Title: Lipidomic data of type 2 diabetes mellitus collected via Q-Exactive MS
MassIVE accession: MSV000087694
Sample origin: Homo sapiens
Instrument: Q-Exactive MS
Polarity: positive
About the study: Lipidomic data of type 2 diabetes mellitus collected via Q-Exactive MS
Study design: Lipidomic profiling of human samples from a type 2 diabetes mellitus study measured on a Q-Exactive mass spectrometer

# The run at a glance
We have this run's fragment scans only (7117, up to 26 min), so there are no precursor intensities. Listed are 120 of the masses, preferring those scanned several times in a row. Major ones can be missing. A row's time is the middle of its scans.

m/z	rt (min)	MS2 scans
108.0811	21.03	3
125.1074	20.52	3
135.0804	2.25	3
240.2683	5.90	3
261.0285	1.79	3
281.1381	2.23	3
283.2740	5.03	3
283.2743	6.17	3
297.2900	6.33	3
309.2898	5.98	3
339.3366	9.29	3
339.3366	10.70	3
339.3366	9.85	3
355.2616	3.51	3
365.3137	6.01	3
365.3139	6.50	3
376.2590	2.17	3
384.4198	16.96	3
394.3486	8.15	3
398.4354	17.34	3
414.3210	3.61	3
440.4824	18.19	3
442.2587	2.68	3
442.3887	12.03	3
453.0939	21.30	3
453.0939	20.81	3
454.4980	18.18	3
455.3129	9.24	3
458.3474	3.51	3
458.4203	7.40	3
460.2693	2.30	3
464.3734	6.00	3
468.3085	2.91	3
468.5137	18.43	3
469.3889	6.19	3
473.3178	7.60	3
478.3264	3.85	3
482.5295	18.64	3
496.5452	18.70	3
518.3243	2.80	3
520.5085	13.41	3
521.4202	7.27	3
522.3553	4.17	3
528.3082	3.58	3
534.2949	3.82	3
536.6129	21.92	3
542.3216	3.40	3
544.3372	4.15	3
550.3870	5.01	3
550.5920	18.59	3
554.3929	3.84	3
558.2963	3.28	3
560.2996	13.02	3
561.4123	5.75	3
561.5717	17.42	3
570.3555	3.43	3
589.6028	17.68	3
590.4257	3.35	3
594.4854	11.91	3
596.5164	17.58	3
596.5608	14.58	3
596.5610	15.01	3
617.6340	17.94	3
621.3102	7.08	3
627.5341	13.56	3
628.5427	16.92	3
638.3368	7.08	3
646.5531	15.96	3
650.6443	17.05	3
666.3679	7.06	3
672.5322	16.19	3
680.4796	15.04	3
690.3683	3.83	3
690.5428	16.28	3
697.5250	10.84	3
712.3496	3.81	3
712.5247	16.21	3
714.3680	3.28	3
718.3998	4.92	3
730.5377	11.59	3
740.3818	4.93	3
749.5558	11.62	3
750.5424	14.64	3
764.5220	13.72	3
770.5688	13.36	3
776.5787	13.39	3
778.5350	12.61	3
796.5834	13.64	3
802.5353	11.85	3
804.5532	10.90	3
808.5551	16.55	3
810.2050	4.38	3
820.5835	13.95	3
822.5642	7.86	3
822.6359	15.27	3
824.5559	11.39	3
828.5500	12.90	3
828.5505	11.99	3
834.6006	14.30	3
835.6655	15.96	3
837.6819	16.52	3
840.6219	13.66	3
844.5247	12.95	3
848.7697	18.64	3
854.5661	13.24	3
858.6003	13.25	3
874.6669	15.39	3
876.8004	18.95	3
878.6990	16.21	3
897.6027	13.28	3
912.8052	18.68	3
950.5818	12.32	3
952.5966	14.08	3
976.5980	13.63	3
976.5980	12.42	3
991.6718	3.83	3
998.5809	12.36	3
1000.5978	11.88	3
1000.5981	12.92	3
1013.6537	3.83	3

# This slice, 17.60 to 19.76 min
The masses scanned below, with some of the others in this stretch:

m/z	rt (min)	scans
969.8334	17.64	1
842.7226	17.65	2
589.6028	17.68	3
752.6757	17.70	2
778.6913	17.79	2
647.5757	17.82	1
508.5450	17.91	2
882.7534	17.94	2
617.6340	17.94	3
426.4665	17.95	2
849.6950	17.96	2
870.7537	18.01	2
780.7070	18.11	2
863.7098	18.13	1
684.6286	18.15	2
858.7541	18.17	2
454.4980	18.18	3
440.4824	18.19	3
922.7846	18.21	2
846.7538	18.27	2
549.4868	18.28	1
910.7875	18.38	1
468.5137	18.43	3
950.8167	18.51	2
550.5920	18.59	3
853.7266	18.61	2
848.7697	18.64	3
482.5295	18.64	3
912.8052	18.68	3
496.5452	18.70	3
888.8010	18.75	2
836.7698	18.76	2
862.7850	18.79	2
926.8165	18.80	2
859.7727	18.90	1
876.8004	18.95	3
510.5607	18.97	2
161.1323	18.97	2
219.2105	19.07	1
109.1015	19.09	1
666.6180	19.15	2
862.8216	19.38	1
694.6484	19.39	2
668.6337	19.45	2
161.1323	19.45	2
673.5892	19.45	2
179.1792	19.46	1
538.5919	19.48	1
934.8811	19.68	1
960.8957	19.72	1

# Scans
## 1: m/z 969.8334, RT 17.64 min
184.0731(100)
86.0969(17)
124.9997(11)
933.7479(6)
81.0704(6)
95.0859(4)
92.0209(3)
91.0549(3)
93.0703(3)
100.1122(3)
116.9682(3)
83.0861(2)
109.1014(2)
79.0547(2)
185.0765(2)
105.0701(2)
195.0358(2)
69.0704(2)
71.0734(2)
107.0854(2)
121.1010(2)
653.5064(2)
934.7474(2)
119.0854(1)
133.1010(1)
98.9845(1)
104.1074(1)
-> By mass alone: 86.0969 C5H12N+, 81.0704 C6H9+. No formula scored well. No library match.

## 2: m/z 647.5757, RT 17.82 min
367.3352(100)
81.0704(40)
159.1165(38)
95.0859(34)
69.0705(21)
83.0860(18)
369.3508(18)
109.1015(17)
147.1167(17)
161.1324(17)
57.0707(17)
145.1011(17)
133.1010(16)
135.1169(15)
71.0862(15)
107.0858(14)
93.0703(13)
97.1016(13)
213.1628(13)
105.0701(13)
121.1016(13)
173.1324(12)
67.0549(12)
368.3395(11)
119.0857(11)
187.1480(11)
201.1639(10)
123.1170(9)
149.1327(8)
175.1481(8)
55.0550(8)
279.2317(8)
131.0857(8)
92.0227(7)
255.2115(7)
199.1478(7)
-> Ion formula probably C45H75O2+. Estimated probability 0.58. Likely class: Steroids and steroid derivatives.
Fragment ions:
  55.0550 = C4H7+
  57.0707 = C4H9+
  67.0549 = C5H7+
  69.0705 = C5H9+
  71.0862 = C5H11+
  81.0704 = C6H9+
  83.0860 = C6H11+
  93.0703 = C7H9+
  95.0859 = C7H11+
  97.1016 = C7H13+
  105.0701 = C8H9+
  107.0858 = C8H11+
  109.1015 = C8H13+
  119.0857 = C9H11+
  121.1016 = C9H13+
  123.1170 = C9H15+
  131.0857 = C10H11+
  133.1010 = C10H13+
  135.1169 = C10H15+
  145.1011 = C11H13+
  147.1167 = C11H15+
  149.1327 = C11H17+
  159.1165 = C12H15+
  161.1324 = C12H17+
  173.1324 = C13H17+
  175.1481 = C13H19+
  187.1480 = C14H19+
  199.1478 = C15H19+
  201.1639 = C15H21+
  255.2115 = C19H27+
  279.2317 = C18H31O2+

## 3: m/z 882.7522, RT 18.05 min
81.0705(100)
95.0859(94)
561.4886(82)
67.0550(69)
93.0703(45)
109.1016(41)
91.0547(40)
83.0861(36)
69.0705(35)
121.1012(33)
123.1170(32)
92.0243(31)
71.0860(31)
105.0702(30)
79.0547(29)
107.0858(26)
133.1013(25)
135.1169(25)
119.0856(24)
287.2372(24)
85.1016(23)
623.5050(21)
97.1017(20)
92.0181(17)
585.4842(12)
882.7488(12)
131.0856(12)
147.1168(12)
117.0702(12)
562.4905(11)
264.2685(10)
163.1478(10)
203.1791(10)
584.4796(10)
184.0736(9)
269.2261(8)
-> Ion formula probably C56H100NO6+.
Fragment ions:
  67.0550 = C5H7+
  69.0705 = C5H9+
  71.0860 = C5H11+
  79.0547 = C6H7+
  81.0705 = C6H9+
  83.0861 = C6H11+
  85.1016 = C6H13+
  91.0547 = C7H7+
  93.0703 = C7H9+
  95.0859 = C7H11+
  97.1017 = C7H13+
  105.0702 = C8H9+
  107.0858 = C8H11+
  109.1016 = C8H13+
  117.0702 = C9H9+
  119.0856 = C9H11+
  121.1012 = C9H13+
  123.1170 = C9H15+
  131.0856 = C10H11+
  133.1013 = C10H13+
  135.1169 = C10H15+
  147.1168 = C11H15+
  163.1478 = C12H19+
  203.1791 = C15H23+
  264.2685 = C18H34N+
  269.2261 = C20H29+
  287.2372 = C20H31O+
  561.4886 = C36H65O4+
  623.5050 = C41H67O4+
  882.7488 = C56H100NO6+ (precursor)

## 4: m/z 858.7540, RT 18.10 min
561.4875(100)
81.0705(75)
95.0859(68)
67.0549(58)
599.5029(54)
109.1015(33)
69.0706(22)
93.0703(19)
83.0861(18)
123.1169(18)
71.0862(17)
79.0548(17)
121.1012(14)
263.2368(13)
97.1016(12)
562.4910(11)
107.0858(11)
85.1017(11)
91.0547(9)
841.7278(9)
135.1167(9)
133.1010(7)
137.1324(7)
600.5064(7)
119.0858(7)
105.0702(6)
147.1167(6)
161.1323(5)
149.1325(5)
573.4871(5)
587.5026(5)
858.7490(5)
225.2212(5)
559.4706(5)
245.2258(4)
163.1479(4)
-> [M+NH4]+ of TG 51:4, C54H96O6 (rule-based lipid annotation).
Fragment ions:
  67.0549 = C5H7+
  69.0706 = C5H9+
  71.0862 = C5H11+
  79.0548 = C6H7+
  81.0705 = C6H9+
  83.0861 = C6H11+
  85.1017 = C6H13+
  91.0547 = C7H7+
  93.0703 = C7H9+
  95.0859 = C7H11+
  97.1016 = C7H13+
  105.0702 = C8H9+
  107.0858 = C8H11+
  109.1015 = C8H13+
  119.0858 = C9H11+
  121.1012 = C9H13+
  123.1169 = C9H15+
  133.1010 = C10H13+
  135.1167 = C10H15+
  137.1324 = C10H17+
  147.1167 = C11H15+
  149.1325 = C11H17+
  161.1323 = C12H17+
  163.1479 = C12H19+
  225.2212 = C15H29O+
  263.2368 = C18H31O+
  561.4875 = C36H65O4+
  599.5029 = C39H67O4+
  841.7278 = C54H97O6+ (loss of NH3)
  858.7490 = C54H100NO6+ (precursor)

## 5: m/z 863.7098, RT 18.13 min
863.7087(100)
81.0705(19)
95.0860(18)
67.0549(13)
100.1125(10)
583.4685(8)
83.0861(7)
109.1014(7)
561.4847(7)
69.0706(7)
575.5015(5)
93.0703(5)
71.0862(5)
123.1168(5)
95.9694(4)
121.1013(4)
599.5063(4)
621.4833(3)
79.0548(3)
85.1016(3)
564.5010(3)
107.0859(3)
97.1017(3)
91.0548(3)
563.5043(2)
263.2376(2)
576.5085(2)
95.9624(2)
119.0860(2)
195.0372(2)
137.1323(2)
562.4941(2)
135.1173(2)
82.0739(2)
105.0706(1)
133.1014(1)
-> Appears at about the same time as scan 4, and together they fit one molecule, C54H96O6, as [M+NH4]+ there and [M+Na]+ here. So this ion is probably C54H96NaO6+.
Fragment ions:
  67.0549 = C5H7+
  69.0706 = C5H9+
  71.0862 = C5H11+
  79.0548 = C6H7+
  81.0705 = C6H9+
  83.0861 = C6H11+
  85.1016 = C6H13+
  91.0548 = C7H7+
  93.0703 = C7H9+
  95.0860 = C7H11+
  97.1017 = C7H13+
  105.0706 = C8H9+
  107.0859 = C8H11+
  109.1014 = C8H13+
  119.0860 = C9H11+
  121.1013 = C9H13+
  123.1168 = C9H15+
  133.1014 = C10H13+
  135.1173 = C10H15+
  137.1323 = C10H17+
  263.2376 = C18H31O+
  575.5015 = C35H68NaO4+
  599.5063 = C39H67O4+
  863.7087 = C54H96NaO6+ (precursor)

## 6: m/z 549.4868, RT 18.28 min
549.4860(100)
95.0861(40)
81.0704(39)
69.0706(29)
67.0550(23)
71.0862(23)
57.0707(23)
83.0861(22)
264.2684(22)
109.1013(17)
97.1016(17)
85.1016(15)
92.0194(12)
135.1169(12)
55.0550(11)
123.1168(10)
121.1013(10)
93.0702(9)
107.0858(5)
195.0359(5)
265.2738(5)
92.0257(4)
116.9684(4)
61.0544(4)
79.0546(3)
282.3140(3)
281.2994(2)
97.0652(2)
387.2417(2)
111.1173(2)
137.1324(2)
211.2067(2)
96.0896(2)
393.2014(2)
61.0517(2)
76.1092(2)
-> Likely formula C35H66O5 ([M+H-H2O]+, ion C35H65O4+). Estimated probability 0.94. Likely class: Glycerolipids.
Fragment ions:
  55.0550 = C4H7+
  57.0707 = C4H9+
  67.0550 = C5H7+
  69.0706 = C5H9+
  71.0862 = C5H11+
  79.0546 = C6H7+
  81.0704 = C6H9+
  83.0861 = C6H11+
  85.1016 = C6H13+
  92.0257 = C6H4O+•
  93.0702 = C7H9+
  95.0861 = C7H11+
  97.0652 = C6H9O+
  97.1016 = C7H13+
  107.0858 = C8H11+
  109.1013 = C8H13+
  111.1173 = C8H15+
  121.1013 = C9H13+
  123.1168 = C9H15+
  135.1169 = C10H15+
  137.1324 = C10H17+
  211.2067 = C14H27O+
  549.4860 = C35H65O4+ (precursor)

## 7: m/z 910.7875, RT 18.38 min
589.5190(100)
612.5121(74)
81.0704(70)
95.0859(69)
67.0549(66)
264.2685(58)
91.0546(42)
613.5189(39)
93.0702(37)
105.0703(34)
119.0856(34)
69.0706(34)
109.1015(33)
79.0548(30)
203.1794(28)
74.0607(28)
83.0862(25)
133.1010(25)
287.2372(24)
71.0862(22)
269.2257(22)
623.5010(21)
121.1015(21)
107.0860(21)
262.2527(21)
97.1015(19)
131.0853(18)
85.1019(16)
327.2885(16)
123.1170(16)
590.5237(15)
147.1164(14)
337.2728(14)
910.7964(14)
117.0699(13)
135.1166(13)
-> Composition C58H104NO6+; not identified further. Estimated probability 0.95. Likely class: Glycerolipids.
Fragment ions:
  67.0549 = C5H7+
  69.0706 = C5H9+
  71.0862 = C5H11+
  79.0548 = C6H7+
  81.0704 = C6H9+
  83.0862 = C6H11+
  85.1019 = C6H13+
  91.0546 = C7H7+
  93.0702 = C7H9+
  95.0859 = C7H11+
  97.1015 = C7H13+
  105.0703 = C8H9+
  107.0860 = C8H11+
  109.1015 = C8H13+
  117.0699 = C9H9+
  119.0856 = C9H11+
  121.1015 = C9H13+
  123.1170 = C9H15+
  131.0853 = C10H11+
  133.1010 = C10H13+
  135.1166 = C10H15+
  147.1164 = C11H15+
  203.1794 = C15H23+
  262.2527 = C18H32N+
  264.2685 = C18H34N+
  287.2372 = C20H31O+
  589.5190 = C38H69O4+
  612.5121 = C40H68O4+•
  613.5189 = C40H69O4+
  910.7964 = C58H104NO6+ (precursor)

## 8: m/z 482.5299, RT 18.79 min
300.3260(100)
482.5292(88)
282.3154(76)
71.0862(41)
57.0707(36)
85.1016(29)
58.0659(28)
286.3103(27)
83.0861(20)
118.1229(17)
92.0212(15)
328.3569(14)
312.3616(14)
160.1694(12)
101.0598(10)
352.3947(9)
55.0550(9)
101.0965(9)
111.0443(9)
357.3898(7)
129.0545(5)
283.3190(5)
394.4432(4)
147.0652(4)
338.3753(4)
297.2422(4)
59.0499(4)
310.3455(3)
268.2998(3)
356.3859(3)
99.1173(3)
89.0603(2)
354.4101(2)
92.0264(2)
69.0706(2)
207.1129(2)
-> Composition C32H68NO+; not identified further. Estimated probability 0.94.
Fragment ions:
  55.0550 = C4H7+
  57.0707 = C4H9+
  58.0659 = C3H8N+
  71.0862 = C5H11+
  83.0861 = C6H11+
  85.1016 = C6H13+
  101.0965 = C6H13O+
  118.1229 = C6H16NO+
  160.1694 = C9H22NO+
  282.3154 = C19H40N+
  286.3103 = C18H40NO+
  300.3260 = C19H42NO+
  352.3947 = C24H50N+
  482.5292 = C32H68NO+ (precursor)

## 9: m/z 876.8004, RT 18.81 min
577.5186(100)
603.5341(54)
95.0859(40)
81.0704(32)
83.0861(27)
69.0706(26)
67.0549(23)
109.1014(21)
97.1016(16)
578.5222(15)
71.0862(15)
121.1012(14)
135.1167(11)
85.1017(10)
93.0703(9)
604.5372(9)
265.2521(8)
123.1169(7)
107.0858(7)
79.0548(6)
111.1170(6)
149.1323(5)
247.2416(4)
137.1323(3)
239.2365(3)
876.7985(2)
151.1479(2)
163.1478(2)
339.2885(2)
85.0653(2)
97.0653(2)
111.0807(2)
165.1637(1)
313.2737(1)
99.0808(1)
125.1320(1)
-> [M+NH4]+ of TG 52:2, C55H102O6 (rule-based lipid annotation). Sum composition; the individual chains are not resolved.
Fragment ions:
  67.0549 = C5H7+
  69.0706 = C5H9+
  71.0862 = C5H11+
  79.0548 = C6H7+
  81.0704 = C6H9+
  83.0861 = C6H11+
  85.1017 = C6H13+
  93.0703 = C7H9+
  95.0859 = C7H11+
  97.1016 = C7H13+
  107.0858 = C8H11+
  109.1014 = C8H13+
  111.1170 = C8H15+
  121.1012 = C9H13+
  123.1169 = C9H15+
  135.1167 = C10H15+
  149.1323 = C11H17+
  577.5186 = C37H69O4+
  876.7985 = C55H106NO6+ (precursor)

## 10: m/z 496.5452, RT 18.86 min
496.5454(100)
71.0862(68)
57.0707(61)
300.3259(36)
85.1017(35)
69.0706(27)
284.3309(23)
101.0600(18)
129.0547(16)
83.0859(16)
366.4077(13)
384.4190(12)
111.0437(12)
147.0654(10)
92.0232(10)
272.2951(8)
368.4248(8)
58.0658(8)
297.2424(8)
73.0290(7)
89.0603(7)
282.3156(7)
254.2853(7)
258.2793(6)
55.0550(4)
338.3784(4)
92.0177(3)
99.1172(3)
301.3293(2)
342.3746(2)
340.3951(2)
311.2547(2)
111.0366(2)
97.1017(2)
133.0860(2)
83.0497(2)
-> Composition C33H70NO+; not identified further. Estimated probability 0.91.
Fragment ions:
  55.0550 = C4H7+
  57.0707 = C4H9+
  58.0658 = C3H8N+
  69.0706 = C5H9+
  71.0862 = C5H11+
  83.0859 = C6H11+
  85.1017 = C6H13+
  99.1172 = C7H15+
  254.2853 = C17H36N+
  258.2793 = C16H36NO+
  272.2951 = C17H38NO+
  282.3156 = C19H40N+
  284.3309 = C19H42N+
  300.3259 = C19H42NO+
  338.3784 = C23H48N+
  368.4248 = C25H54N+
  496.5454 = C33H70NO+ (precursor)

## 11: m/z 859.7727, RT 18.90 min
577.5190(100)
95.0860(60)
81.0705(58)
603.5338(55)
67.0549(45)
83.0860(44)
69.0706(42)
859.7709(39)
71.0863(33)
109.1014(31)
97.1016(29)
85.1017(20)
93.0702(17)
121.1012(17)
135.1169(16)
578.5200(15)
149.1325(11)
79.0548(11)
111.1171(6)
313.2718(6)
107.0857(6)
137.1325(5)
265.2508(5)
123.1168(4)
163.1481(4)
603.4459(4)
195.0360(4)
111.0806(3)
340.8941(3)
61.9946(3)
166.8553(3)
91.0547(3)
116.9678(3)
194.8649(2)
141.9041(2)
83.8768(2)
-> Elutes with scan 9, and the two masses fit one molecule, C55H102O6, as [M+NH4]+ there and [M+H]+ here. That would make the ion C55H103O6+.
Fragment ions:
  67.0549 = C5H7+
  69.0706 = C5H9+
  71.0863 = C5H11+
  79.0548 = C6H7+
  81.0705 = C6H9+
  83.0860 = C6H11+
  85.1017 = C6H13+
  93.0702 = C7H9+
  95.0860 = C7H11+
  97.1016 = C7H13+
  107.0857 = C8H11+
  109.1014 = C8H13+
  111.1171 = C8H15+
  121.1012 = C9H13+
  123.1168 = C9H15+
  135.1169 = C10H15+
  137.1325 = C10H17+
  149.1325 = C11H17+
  163.1481 = C12H19+
  577.5190 = C37H69O4+
  859.7709 = C55H103O6+ (precursor)

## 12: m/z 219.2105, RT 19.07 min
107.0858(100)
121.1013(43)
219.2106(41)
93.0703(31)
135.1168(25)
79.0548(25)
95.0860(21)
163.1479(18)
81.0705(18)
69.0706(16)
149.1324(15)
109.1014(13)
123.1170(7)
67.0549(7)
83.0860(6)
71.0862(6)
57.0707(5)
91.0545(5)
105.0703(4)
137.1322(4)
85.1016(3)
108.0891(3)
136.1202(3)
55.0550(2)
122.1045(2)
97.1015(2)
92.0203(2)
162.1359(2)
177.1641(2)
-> Composition C16H27+; not identified further. Estimated probability 1.00.
Fragment ions:
  57.0707 = C4H9+
  67.0549 = C5H7+
  69.0706 = C5H9+
  71.0862 = C5H11+
  79.0548 = C6H7+
  81.0705 = C6H9+
  83.0860 = C6H11+
  91.0545 = C7H7+
  93.0703 = C7H9+
  95.0860 = C7H11+
  107.0858 = C8H11+
  109.1014 = C8H13+
  121.1013 = C9H13+ (loss of C7H14)
  123.1170 = C9H15+ (loss of C7H12)
  135.1168 = C10H15+ (loss of C6H12)
  149.1324 = C11H17+ (loss of C5H10)
  163.1479 = C12H19+ (loss of C4H8)
  219.2106 = C16H27+ (precursor)

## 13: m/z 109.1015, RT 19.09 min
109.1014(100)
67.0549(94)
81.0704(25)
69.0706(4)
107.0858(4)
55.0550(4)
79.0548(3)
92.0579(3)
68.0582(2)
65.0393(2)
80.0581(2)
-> Composition C8H13+; not identified further. Estimated probability 1.00.
Fragment ions:
  67.0549 = C5H7+ (loss of C3H6)
  69.0706 = C5H9+ (loss of C3H4)
  81.0704 = C6H9+ (loss of C2H4)
  109.1014 = C8H13+ (precursor)

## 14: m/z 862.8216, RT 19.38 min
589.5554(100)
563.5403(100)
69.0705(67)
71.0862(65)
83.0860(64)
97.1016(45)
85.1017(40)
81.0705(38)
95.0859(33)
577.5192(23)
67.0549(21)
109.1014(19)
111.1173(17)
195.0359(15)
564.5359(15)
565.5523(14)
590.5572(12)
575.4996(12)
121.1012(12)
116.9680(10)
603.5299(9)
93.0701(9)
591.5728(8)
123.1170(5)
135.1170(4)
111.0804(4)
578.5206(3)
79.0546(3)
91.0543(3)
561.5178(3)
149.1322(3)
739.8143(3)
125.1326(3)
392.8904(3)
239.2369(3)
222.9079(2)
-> Likely formula C55H104O5 ([M+NH4]+, ion C55H108NO5+). Estimated probability 0.98. Likely class: Glycerolipids.
Fragment ions:
  67.0549 = C5H7+
  69.0705 = C5H9+
  71.0862 = C5H11+
  81.0705 = C6H9+
  83.0860 = C6H11+
  85.1017 = C6H13+
  93.0701 = C7H9+
  95.0859 = C7H11+
  97.1016 = C7H13+
  109.1014 = C8H13+
  111.1173 = C8H15+
  121.1012 = C9H13+
  123.1170 = C9H15+
  135.1170 = C10H15+
  563.5403 = C37H71O3+
  564.5359 = C36H70NO3+
  577.5192 = C37H69O4+
  589.5554 = C39H73O3+
  591.5728 = C39H75O3+

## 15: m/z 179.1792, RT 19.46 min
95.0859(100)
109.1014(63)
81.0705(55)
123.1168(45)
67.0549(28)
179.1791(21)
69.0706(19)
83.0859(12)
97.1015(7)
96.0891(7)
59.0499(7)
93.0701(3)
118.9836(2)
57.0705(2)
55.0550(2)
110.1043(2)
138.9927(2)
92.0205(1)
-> Composition C13H23+; not identified further. Estimated probability 1.00.
Fragment ions:
  67.0549 = C5H7+
  69.0706 = C5H9+
  81.0705 = C6H9+ (loss of C7H14)
  83.0859 = C6H11+ (loss of C7H12)
  95.0859 = C7H11+ (loss of C6H12)
  97.1015 = C7H13+ (loss of C6H10)
  109.1014 = C8H13+ (loss of C5H10)
  123.1168 = C9H15+ (loss of C4H8)
  179.1791 = C13H23+ (precursor)

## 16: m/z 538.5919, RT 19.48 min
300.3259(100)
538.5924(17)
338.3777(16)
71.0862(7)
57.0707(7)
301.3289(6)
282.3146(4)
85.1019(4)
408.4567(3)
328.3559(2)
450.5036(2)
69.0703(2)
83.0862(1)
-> Composition C36H76NO+; not identified further. Estimated probability 0.99. Likely class: Organonitrogen compounds.
Fragment ions:
  57.0707 = C4H9+
  71.0862 = C5H11+
  300.3259 = C19H42NO+
  538.5924 = C36H76NO+ (precursor)

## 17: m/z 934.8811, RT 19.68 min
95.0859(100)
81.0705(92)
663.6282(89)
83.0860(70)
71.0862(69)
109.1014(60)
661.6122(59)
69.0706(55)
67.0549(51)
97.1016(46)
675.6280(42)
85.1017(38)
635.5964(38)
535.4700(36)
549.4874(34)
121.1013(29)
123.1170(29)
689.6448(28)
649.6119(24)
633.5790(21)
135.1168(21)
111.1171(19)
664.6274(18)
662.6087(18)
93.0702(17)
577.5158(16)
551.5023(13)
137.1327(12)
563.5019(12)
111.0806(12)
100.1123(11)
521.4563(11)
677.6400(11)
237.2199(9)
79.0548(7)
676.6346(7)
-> Composition C59H116NO6+; not identified further. Estimated probability 0.98. Likely class: Glycerolipids.
Fragment ions:
  67.0549 = C5H7+
  69.0706 = C5H9+
  71.0862 = C5H11+
  79.0548 = C6H7+
  81.0705 = C6H9+
  83.0860 = C6H11+
  85.1017 = C6H13+
  93.0702 = C7H9+
  95.0859 = C7H11+
  97.1016 = C7H13+
  109.1014 = C8H13+
  111.0806 = C7H11O+
  111.1171 = C8H15+
  121.1013 = C9H13+
  123.1170 = C9H15+
  135.1168 = C10H15+
  137.1327 = C10H17+
  521.4563 = C33H61O4+
  549.4874 = C35H65O4+
  662.6087 = C42H80NO4+
  663.6282 = C43H83O4+
  664.6274 = C42H82NO4+
  689.6448 = C45H85O4+

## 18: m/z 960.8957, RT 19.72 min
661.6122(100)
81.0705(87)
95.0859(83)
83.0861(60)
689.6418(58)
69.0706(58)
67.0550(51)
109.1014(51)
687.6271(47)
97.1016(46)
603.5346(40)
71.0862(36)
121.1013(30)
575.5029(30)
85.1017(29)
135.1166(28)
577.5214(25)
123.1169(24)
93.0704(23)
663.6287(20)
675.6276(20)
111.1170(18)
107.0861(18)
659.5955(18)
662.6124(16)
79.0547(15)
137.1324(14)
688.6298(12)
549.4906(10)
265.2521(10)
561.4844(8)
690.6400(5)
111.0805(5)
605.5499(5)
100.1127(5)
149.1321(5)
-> Level 3: TG 58:2 | C61H114O6 | [M+NH4]+. Sum composition; the individual chains are not resolved.
Fragment ions:
  67.0550 = C5H7+
  69.0706 = C5H9+
  71.0862 = C5H11+
  79.0547 = C6H7+
  81.0705 = C6H9+
  83.0861 = C6H11+
  85.1017 = C6H13+
  93.0704 = C7H9+
  95.0859 = C7H11+
  97.1016 = C7H13+
  100.1127 = C6H14N+
  107.0861 = C8H11+
  109.1014 = C8H13+
  111.0805 = C7H11O+
  111.1170 = C8H15+
  121.1013 = C9H13+
  123.1169 = C9H15+
  135.1166 = C10H15+
  137.1324 = C10H17+
  149.1321 = C11H17+
  549.4906 = C35H65O4+
  575.5029 = C37H67O4+
  577.5214 = C37H69O4+
  603.5346 = C39H71O4+
  605.5499 = C39H73O4+
  663.6287 = C43H83O4+
  690.6400 = C44H84NO4+

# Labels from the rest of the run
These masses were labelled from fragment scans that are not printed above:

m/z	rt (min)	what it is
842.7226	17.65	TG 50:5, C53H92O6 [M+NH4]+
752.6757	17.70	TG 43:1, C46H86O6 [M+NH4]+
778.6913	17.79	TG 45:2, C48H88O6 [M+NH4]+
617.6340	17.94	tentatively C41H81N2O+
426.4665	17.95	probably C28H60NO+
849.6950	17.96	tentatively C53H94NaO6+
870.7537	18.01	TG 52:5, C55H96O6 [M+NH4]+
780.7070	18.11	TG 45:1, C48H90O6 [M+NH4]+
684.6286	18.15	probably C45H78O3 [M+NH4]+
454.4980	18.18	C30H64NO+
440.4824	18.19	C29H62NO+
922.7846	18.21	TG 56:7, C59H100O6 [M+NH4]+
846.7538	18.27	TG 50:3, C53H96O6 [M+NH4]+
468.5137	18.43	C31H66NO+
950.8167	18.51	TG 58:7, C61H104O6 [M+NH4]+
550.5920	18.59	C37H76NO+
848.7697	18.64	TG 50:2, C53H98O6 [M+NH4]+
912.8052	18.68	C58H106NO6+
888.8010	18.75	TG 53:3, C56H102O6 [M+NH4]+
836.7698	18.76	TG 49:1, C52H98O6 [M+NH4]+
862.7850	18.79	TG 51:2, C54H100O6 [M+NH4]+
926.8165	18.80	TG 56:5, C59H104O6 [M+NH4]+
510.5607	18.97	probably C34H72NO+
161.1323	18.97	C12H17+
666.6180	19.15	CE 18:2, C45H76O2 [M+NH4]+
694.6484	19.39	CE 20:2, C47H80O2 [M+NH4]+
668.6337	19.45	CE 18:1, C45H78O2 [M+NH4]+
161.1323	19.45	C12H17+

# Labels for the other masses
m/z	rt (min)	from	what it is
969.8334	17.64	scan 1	unassigned
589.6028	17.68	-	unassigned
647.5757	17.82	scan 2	tentatively C45H75O2+
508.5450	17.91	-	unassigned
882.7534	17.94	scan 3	tentatively C56H100NO6+
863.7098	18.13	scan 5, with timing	probably [M+Na]+ of the molecule that gives 858.7541 (TG 51:4)
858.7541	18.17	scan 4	TG 51:4, C54H96O6 [M+NH4]+
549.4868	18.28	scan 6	probably C35H66O5 [M+H-H2O]+
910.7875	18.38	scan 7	C58H104NO6+
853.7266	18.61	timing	probably [M+Na]+ of the molecule that gives 848.7697 (TG 50:2)
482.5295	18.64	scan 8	C32H68NO+
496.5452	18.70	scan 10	C33H70NO+
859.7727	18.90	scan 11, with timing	probably [M+H]+ of the molecule that gives 876.8004 (TG 52:2)
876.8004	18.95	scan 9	TG 52:2, C55H102O6 [M+NH4]+
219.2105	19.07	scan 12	C16H27+
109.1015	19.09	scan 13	C8H13+
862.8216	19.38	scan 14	probably C55H104O5 [M+NH4]+
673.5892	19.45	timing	probably [M+Na]+ of the molecule that gives 668.6337 (CE 18:1)
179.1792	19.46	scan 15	C13H23+
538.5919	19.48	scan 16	C36H76NO+
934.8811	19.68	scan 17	C59H116NO6+
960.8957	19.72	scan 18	TG 58:2, C61H114O6 [M+NH4]+

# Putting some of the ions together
- At 18.17 min, 2 masses probably come from one molecule, TG 51:4 (C54H96O6): 858.7541 [M+NH4]+ and 863.7098 [M+Na]+.
- At 18.64 min, 2 masses probably come from one molecule, TG 50:2 (C53H98O6): 848.7697 [M+NH4]+ and 853.7266 [M+Na]+.
- At 18.95 min, 2 masses probably come from one molecule, TG 52:2 (C55H102O6): 876.8004 [M+NH4]+ and 859.7727 [M+H]+.
- At 19.45 min, 2 masses probably come from one molecule, CE 18:1 (C45H78O2): 668.6337 [M+NH4]+ and 673.5892 [M+Na]+.